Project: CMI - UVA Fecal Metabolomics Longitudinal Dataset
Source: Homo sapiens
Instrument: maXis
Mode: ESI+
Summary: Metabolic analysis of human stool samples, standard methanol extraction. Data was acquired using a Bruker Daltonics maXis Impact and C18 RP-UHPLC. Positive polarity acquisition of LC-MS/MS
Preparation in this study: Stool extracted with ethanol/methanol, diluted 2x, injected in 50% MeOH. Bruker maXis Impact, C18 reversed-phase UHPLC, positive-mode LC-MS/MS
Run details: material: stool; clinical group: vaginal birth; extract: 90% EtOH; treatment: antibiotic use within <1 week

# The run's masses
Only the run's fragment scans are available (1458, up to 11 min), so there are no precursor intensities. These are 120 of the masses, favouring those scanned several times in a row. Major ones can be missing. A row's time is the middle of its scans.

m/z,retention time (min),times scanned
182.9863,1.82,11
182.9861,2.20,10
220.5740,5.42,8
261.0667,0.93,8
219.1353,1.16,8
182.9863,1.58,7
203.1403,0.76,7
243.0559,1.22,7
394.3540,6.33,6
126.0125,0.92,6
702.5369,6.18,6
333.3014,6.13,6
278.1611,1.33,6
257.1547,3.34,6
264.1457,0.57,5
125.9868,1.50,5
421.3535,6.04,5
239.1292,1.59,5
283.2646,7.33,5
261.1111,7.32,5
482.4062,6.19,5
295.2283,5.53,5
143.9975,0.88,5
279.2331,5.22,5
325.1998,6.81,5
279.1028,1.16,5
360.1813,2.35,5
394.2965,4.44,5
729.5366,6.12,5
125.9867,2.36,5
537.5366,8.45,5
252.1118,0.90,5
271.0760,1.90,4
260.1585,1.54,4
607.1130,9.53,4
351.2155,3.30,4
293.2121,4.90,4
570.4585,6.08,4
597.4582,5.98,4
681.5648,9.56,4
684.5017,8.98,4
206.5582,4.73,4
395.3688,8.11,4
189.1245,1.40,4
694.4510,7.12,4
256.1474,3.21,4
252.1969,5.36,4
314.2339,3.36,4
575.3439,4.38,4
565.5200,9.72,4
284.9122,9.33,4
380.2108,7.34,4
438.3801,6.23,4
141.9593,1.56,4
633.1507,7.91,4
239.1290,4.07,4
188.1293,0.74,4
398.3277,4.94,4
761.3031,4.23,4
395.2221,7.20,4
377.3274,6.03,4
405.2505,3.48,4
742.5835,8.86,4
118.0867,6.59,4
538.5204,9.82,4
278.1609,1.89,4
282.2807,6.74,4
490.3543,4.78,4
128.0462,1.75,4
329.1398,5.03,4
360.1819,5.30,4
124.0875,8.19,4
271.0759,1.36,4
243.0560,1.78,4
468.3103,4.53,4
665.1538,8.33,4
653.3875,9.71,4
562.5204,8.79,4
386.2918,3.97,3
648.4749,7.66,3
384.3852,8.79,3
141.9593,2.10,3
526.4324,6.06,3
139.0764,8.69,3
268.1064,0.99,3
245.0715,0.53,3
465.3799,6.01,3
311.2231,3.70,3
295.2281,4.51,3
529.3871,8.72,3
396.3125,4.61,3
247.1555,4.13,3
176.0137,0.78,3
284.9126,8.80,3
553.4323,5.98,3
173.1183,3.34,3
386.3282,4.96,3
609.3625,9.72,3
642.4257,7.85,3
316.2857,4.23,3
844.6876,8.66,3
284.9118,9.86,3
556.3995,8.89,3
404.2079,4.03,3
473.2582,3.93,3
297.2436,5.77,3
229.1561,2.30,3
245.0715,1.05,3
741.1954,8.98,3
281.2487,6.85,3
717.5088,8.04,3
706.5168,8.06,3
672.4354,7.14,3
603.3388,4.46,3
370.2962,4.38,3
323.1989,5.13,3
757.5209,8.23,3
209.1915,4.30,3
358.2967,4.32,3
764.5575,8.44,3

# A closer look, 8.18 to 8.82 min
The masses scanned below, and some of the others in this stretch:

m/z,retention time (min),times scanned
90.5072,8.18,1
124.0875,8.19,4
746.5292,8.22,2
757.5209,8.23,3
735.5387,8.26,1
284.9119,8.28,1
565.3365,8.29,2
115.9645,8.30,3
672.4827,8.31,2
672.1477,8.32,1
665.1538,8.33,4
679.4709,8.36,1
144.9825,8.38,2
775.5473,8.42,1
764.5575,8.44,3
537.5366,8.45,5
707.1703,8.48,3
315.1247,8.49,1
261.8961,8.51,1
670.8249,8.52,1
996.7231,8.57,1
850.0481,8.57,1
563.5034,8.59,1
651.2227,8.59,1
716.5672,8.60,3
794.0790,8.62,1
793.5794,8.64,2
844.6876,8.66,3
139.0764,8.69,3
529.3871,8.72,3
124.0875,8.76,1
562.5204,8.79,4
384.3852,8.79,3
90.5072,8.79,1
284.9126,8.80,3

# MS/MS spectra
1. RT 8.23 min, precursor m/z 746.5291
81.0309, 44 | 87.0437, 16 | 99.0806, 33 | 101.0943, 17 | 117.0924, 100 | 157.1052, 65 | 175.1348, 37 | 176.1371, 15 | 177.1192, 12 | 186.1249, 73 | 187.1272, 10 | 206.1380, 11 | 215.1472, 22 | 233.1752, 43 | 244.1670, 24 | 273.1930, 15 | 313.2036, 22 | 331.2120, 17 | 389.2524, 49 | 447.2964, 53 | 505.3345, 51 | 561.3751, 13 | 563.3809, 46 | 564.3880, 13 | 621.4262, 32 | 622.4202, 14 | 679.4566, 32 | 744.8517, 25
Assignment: By mass alone: 117.0924 C6H13O2+, 87.0437 C4H7O2+.

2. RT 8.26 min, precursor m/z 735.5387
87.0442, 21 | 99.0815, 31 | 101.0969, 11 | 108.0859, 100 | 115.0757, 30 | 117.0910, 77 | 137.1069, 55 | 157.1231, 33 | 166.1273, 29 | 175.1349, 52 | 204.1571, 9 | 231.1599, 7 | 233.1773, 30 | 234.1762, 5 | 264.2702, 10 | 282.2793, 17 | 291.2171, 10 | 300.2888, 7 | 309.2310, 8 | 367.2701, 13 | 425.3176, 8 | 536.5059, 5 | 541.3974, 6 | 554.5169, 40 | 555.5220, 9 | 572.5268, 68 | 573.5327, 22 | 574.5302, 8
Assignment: By mass alone: 101.0969 C6H13O+, 99.0815 C6H11O+, 87.0442 C4H7O2+.

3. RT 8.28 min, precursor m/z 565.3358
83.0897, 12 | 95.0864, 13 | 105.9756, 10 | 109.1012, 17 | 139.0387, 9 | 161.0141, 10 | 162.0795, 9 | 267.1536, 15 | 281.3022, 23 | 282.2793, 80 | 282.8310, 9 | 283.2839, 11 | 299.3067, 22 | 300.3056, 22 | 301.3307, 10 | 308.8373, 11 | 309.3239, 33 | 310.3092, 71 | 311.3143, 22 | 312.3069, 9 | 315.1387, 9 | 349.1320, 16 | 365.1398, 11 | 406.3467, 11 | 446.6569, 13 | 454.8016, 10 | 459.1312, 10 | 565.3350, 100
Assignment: By mass alone: 109.1012 C8H13+, 95.0864 C7H11+.

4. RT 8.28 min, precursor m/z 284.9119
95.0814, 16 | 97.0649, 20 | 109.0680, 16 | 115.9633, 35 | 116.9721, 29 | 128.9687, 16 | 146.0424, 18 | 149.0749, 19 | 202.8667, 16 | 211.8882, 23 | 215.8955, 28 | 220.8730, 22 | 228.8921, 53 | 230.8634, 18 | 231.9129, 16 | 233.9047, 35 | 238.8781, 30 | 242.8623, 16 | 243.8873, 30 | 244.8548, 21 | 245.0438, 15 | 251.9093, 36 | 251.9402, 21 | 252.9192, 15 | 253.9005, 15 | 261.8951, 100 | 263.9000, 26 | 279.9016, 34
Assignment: Reads as inorganic or metal-containing ion.

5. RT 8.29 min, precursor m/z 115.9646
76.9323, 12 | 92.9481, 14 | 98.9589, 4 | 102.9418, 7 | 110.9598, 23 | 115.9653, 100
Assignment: Reads as inorganic or metal-containing ion.

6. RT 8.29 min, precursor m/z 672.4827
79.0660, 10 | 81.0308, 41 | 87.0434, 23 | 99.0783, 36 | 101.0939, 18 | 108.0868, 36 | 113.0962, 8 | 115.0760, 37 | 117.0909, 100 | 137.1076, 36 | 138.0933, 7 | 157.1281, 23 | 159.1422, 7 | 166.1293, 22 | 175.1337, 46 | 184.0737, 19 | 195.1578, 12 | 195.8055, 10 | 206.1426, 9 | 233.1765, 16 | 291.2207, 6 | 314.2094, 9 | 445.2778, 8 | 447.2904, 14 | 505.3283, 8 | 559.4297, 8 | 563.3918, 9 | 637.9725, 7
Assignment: By mass alone: 137.1076 C8H13N2+, 115.0760 C6H11O2+.

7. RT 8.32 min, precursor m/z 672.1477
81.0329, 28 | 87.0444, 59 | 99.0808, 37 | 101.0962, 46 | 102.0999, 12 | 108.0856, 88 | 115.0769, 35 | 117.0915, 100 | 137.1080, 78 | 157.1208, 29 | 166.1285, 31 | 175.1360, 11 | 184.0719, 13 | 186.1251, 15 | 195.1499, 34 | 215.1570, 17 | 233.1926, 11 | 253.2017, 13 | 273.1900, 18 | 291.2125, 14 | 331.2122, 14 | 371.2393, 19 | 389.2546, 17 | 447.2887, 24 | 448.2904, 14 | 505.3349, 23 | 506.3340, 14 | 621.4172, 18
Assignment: By mass alone: 137.1080 C8H13N2+, 115.0769 C6H11O2+, 87.0444 C4H7O2+.

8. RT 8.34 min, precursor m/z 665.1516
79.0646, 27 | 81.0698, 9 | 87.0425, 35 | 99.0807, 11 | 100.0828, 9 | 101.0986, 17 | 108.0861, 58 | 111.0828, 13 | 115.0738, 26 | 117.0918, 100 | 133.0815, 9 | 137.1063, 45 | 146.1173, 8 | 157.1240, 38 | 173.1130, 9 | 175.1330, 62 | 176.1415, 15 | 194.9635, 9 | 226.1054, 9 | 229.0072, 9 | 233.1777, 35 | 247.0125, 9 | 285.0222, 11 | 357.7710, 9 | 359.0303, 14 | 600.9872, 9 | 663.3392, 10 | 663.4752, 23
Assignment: By mass alone: 117.0918 C6H13O2+, 81.0698 C6H9+.

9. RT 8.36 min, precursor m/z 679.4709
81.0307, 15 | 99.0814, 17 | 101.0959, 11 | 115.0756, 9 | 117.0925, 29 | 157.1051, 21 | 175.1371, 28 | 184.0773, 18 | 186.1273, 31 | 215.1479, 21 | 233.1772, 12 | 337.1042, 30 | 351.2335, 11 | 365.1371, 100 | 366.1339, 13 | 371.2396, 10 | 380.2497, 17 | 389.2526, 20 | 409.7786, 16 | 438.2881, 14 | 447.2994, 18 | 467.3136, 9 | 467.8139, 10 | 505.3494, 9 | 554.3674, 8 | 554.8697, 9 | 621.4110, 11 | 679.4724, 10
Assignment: By mass alone: 117.0925 C6H13O2+, 99.0814 C6H11O+.

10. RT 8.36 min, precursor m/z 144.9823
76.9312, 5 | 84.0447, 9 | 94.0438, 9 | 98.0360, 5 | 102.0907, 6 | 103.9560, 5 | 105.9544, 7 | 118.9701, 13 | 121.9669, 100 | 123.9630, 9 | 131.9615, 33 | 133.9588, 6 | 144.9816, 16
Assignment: Reads as inorganic or metal-containing ion.

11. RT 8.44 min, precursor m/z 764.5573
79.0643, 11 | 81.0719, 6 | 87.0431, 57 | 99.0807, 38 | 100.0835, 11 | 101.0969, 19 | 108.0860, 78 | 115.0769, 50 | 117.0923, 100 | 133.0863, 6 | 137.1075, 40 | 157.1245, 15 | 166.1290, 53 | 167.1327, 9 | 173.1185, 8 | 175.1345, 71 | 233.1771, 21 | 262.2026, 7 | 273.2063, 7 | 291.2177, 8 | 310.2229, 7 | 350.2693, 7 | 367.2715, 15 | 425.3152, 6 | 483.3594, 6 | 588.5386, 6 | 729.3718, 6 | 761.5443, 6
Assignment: By mass alone: 173.1185 C9H17O3+, 137.1075 C8H13N2+, 117.0923 C6H13O2+, 101.0969 C6H13O+.

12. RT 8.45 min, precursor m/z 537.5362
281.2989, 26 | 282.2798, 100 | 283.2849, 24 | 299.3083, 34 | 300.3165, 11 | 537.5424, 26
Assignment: Tentatively N-[2-(hexadecanoylamino)ethyl]hexadecanamide, CCCCCCCCCCCCCCCC(=O)NCCNC(=O)CCCCCCCCCCCCCCC or a related isomer (C34H68N2O2, [M+H]+). Class: Fatty Acyls. This scan alone may not settle the call.
Assigned peaks:
- m/z 282.2798 C18H36NO+
- m/z 299.3083 C18H39N2O+
- m/z 537.5424 precursor

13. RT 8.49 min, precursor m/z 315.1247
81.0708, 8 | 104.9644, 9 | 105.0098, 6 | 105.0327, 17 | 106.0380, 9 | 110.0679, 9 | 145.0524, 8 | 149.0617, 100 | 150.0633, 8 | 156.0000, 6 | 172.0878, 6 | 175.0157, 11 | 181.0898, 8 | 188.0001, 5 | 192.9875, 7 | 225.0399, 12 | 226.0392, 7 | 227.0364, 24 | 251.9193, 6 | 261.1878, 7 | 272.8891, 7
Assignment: Composition C18H19O5+; not identified further. This scan alone may not settle the call. Much of the strong signal is not assigned to this ion.

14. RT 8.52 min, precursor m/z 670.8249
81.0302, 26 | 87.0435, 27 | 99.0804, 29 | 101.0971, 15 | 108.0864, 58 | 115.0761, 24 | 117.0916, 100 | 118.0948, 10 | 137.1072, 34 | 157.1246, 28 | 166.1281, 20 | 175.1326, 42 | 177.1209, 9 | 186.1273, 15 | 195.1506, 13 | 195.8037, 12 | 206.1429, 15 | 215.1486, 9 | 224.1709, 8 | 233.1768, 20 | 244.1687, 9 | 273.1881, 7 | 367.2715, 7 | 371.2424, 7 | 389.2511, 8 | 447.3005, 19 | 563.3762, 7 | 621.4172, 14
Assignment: By mass alone: 137.1072 C8H13N2+, 115.0761 C6H11O2+, 101.0971 C6H13O+, 87.0435 C4H7O2+.

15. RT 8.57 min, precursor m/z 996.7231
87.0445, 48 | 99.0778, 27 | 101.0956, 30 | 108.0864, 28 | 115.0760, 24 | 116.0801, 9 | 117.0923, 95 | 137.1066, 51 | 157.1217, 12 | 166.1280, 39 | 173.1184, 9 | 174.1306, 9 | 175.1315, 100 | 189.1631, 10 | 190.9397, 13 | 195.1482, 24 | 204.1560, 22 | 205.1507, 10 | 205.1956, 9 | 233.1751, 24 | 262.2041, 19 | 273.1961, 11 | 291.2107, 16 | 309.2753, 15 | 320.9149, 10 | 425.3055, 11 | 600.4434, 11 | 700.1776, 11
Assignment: By mass alone: 173.1184 C9H17O3+, 117.0923 C6H13O2+, 87.0445 C4H7O2+.

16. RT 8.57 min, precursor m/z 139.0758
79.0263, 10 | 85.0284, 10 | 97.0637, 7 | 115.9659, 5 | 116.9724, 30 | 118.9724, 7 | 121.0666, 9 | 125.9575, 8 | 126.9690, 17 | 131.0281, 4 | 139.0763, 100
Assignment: C8H11O2+; most likely C8H10O2 as [M+H]+. No structure assigned.

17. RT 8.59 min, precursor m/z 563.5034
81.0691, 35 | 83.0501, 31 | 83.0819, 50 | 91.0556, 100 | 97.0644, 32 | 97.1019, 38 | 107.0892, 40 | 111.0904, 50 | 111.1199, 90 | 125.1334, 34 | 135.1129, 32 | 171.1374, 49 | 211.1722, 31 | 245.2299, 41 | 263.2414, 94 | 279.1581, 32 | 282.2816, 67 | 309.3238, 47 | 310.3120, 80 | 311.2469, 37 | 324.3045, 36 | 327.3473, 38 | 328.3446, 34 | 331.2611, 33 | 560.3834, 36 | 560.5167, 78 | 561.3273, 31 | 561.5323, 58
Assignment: Ion formula probably C36H67O4+. This scan alone may not settle the call. Much of the strong signal is not assigned to this ion.

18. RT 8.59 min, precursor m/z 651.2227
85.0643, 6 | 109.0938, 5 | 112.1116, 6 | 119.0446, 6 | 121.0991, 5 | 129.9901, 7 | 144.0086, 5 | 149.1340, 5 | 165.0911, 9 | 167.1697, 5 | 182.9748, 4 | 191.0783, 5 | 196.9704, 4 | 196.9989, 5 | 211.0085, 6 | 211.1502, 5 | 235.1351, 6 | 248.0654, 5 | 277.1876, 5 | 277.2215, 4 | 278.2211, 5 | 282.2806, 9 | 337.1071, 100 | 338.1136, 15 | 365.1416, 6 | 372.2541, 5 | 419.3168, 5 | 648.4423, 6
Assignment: Ion formula probably C36H36NaO10+.
Assigned peaks:
- m/z 85.0643 C5H9O+
- m/z 149.1340 C11H17+
- m/z 165.0911 C10H13O2+
- m/z 211.0085 C5H7O9+
- m/z 211.1502 C16H19+
- m/z 235.1351 C14H19O3+
- m/z 338.1136 C18H19NaO5+•

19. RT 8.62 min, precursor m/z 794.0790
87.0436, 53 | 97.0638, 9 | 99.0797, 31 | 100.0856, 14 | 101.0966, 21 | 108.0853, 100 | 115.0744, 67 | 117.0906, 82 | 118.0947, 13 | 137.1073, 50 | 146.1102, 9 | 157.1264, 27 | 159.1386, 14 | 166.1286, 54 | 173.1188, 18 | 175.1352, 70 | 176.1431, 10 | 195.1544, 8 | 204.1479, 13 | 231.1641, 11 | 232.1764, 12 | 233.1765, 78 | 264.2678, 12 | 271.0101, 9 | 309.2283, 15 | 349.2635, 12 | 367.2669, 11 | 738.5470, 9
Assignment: By mass alone: 173.1188 C9H17O3+, 137.1073 C8H13N2+, 87.0436 C4H7O2+.

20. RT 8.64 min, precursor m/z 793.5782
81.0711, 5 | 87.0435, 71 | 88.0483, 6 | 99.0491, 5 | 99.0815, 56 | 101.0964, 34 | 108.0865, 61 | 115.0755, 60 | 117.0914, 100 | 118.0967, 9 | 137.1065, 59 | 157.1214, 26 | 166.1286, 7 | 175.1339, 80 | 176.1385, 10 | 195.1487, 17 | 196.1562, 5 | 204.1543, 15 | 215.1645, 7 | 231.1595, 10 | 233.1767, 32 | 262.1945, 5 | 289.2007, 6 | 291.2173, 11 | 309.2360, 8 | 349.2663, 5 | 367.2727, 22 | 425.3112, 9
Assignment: By mass alone: 99.0815 C6H11O+, 87.0435 C4H7O2+, 81.0711 C6H9+.

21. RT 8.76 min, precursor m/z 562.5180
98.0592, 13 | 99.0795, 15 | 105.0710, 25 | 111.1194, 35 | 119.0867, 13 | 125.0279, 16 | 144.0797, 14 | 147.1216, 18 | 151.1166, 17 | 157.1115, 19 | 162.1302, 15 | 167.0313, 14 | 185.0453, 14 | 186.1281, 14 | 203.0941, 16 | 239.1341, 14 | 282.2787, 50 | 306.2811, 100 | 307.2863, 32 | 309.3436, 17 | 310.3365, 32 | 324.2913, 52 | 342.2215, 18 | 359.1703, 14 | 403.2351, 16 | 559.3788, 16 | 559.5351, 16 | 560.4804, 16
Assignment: Composition C36H68NO3+; not identified further. This scan alone may not settle the call. Much of the strong signal is not assigned to this ion.

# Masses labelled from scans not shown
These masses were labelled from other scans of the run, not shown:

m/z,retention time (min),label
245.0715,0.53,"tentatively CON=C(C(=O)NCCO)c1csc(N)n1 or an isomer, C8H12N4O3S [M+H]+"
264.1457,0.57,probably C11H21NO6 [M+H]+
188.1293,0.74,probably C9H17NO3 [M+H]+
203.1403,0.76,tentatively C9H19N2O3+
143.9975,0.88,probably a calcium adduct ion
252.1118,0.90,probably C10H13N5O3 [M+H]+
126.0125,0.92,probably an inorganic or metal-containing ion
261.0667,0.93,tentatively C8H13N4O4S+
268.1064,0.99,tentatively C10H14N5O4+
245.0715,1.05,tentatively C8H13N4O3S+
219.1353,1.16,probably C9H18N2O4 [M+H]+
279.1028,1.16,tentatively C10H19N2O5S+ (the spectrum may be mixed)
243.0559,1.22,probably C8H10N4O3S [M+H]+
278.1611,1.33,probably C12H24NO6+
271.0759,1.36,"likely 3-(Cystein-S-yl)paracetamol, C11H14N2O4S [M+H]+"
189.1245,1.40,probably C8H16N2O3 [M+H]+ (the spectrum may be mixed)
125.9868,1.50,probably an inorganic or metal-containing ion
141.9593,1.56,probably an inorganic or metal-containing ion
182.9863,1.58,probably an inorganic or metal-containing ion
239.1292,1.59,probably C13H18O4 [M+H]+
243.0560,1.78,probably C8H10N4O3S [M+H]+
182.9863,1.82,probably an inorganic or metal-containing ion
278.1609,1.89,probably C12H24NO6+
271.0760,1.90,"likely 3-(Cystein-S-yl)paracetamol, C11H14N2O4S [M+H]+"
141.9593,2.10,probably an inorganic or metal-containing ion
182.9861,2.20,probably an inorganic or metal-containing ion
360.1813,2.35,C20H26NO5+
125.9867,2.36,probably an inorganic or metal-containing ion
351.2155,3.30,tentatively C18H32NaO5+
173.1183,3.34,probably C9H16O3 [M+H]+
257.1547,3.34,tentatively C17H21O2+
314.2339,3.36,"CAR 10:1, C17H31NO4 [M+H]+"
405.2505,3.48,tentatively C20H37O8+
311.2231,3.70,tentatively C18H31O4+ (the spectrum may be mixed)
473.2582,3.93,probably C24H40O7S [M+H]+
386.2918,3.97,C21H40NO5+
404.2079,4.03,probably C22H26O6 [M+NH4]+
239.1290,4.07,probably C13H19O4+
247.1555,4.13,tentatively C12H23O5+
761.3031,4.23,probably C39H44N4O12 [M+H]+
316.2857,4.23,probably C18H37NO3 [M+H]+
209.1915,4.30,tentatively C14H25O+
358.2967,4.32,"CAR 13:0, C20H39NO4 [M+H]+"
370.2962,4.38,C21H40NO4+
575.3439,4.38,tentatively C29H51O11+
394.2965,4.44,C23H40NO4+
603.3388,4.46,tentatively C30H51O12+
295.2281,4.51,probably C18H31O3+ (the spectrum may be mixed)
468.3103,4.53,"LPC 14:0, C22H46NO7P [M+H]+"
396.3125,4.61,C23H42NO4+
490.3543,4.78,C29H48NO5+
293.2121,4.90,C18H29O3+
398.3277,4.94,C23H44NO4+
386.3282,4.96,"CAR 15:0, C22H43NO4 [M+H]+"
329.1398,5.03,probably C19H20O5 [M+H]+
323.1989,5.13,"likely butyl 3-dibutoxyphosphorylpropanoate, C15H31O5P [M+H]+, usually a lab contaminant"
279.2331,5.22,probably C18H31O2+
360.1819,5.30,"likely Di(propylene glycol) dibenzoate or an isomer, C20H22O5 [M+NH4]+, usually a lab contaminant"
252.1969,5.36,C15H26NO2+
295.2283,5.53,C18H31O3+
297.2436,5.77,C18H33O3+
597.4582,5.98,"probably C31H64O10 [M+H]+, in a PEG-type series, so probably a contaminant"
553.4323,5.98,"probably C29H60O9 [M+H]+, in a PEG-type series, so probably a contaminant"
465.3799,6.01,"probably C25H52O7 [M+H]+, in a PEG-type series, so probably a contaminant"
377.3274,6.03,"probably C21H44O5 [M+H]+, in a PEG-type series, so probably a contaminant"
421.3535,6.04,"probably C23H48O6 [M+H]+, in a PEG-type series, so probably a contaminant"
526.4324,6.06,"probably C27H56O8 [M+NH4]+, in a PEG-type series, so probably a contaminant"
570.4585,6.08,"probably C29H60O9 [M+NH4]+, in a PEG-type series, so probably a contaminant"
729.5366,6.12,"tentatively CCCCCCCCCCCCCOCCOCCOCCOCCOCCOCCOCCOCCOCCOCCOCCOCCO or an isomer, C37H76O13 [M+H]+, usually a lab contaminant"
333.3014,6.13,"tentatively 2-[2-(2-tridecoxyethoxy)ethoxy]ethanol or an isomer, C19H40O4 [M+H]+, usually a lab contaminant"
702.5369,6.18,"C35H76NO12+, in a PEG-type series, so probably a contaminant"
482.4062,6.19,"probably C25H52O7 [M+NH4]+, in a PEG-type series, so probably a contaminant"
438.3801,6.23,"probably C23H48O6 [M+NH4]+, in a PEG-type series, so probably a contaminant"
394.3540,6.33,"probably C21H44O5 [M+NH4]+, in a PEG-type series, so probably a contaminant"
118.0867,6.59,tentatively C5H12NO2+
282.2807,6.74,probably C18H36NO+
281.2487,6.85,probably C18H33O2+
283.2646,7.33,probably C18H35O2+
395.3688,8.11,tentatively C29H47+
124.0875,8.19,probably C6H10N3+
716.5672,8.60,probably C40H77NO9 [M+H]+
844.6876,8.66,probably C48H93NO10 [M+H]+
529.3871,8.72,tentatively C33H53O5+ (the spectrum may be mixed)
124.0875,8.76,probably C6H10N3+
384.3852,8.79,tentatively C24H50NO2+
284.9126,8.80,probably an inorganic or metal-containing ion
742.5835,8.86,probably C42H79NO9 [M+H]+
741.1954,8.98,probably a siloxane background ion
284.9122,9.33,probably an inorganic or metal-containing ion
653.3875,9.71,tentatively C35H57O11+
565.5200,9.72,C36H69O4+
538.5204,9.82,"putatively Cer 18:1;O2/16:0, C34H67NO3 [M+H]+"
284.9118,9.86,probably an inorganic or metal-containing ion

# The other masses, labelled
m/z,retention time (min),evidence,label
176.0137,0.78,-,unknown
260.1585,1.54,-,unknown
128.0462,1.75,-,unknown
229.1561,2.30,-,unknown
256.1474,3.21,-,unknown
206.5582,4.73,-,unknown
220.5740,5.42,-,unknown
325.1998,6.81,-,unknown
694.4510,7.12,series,"probably an ethoxylated polymer, in a series 44.026 Da apart in neutral mass"
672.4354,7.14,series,"probably an ethoxylated polymer, in a series 44.026 Da apart in neutral mass"
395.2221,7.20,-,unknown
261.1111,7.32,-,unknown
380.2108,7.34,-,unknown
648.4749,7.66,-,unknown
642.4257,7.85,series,"probably an ethoxylated polymer, in a series 44.026 Da apart in neutral mass"
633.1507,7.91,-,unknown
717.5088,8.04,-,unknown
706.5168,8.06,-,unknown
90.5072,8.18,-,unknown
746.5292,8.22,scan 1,unknown
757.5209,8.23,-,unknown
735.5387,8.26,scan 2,unknown
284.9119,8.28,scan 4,probably an inorganic or metal-containing ion
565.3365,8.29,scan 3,unknown
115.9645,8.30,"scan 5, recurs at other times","probably an inorganic or metal-containing ion (perhaps background, or a peak's tail)"
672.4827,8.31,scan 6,unknown
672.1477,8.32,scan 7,unknown
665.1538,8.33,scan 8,unknown
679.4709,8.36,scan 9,unknown
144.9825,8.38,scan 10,probably an inorganic or metal-containing ion
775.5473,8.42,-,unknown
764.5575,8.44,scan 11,unknown
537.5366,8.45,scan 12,"tentatively N-[2-(hexadecanoylamino)ethyl]hexadecanamide or an isomer, C34H68N2O2 [M+H]+, usually a lab contaminant"
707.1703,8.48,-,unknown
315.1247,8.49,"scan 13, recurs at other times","probably C18H19O5+ (the spectrum may be mixed) (perhaps background, or a peak's tail)"
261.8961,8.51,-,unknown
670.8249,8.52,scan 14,unknown
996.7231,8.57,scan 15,unknown
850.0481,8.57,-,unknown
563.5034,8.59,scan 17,tentatively C36H67O4+ (the spectrum may be mixed)
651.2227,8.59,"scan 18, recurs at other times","tentatively C36H36NaO10+ (perhaps background, or a peak's tail)"
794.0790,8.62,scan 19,unknown
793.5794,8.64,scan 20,unknown
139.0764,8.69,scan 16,probably C8H10O2 [M+H]+
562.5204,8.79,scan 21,probably C36H68NO3+ (the spectrum may be mixed)
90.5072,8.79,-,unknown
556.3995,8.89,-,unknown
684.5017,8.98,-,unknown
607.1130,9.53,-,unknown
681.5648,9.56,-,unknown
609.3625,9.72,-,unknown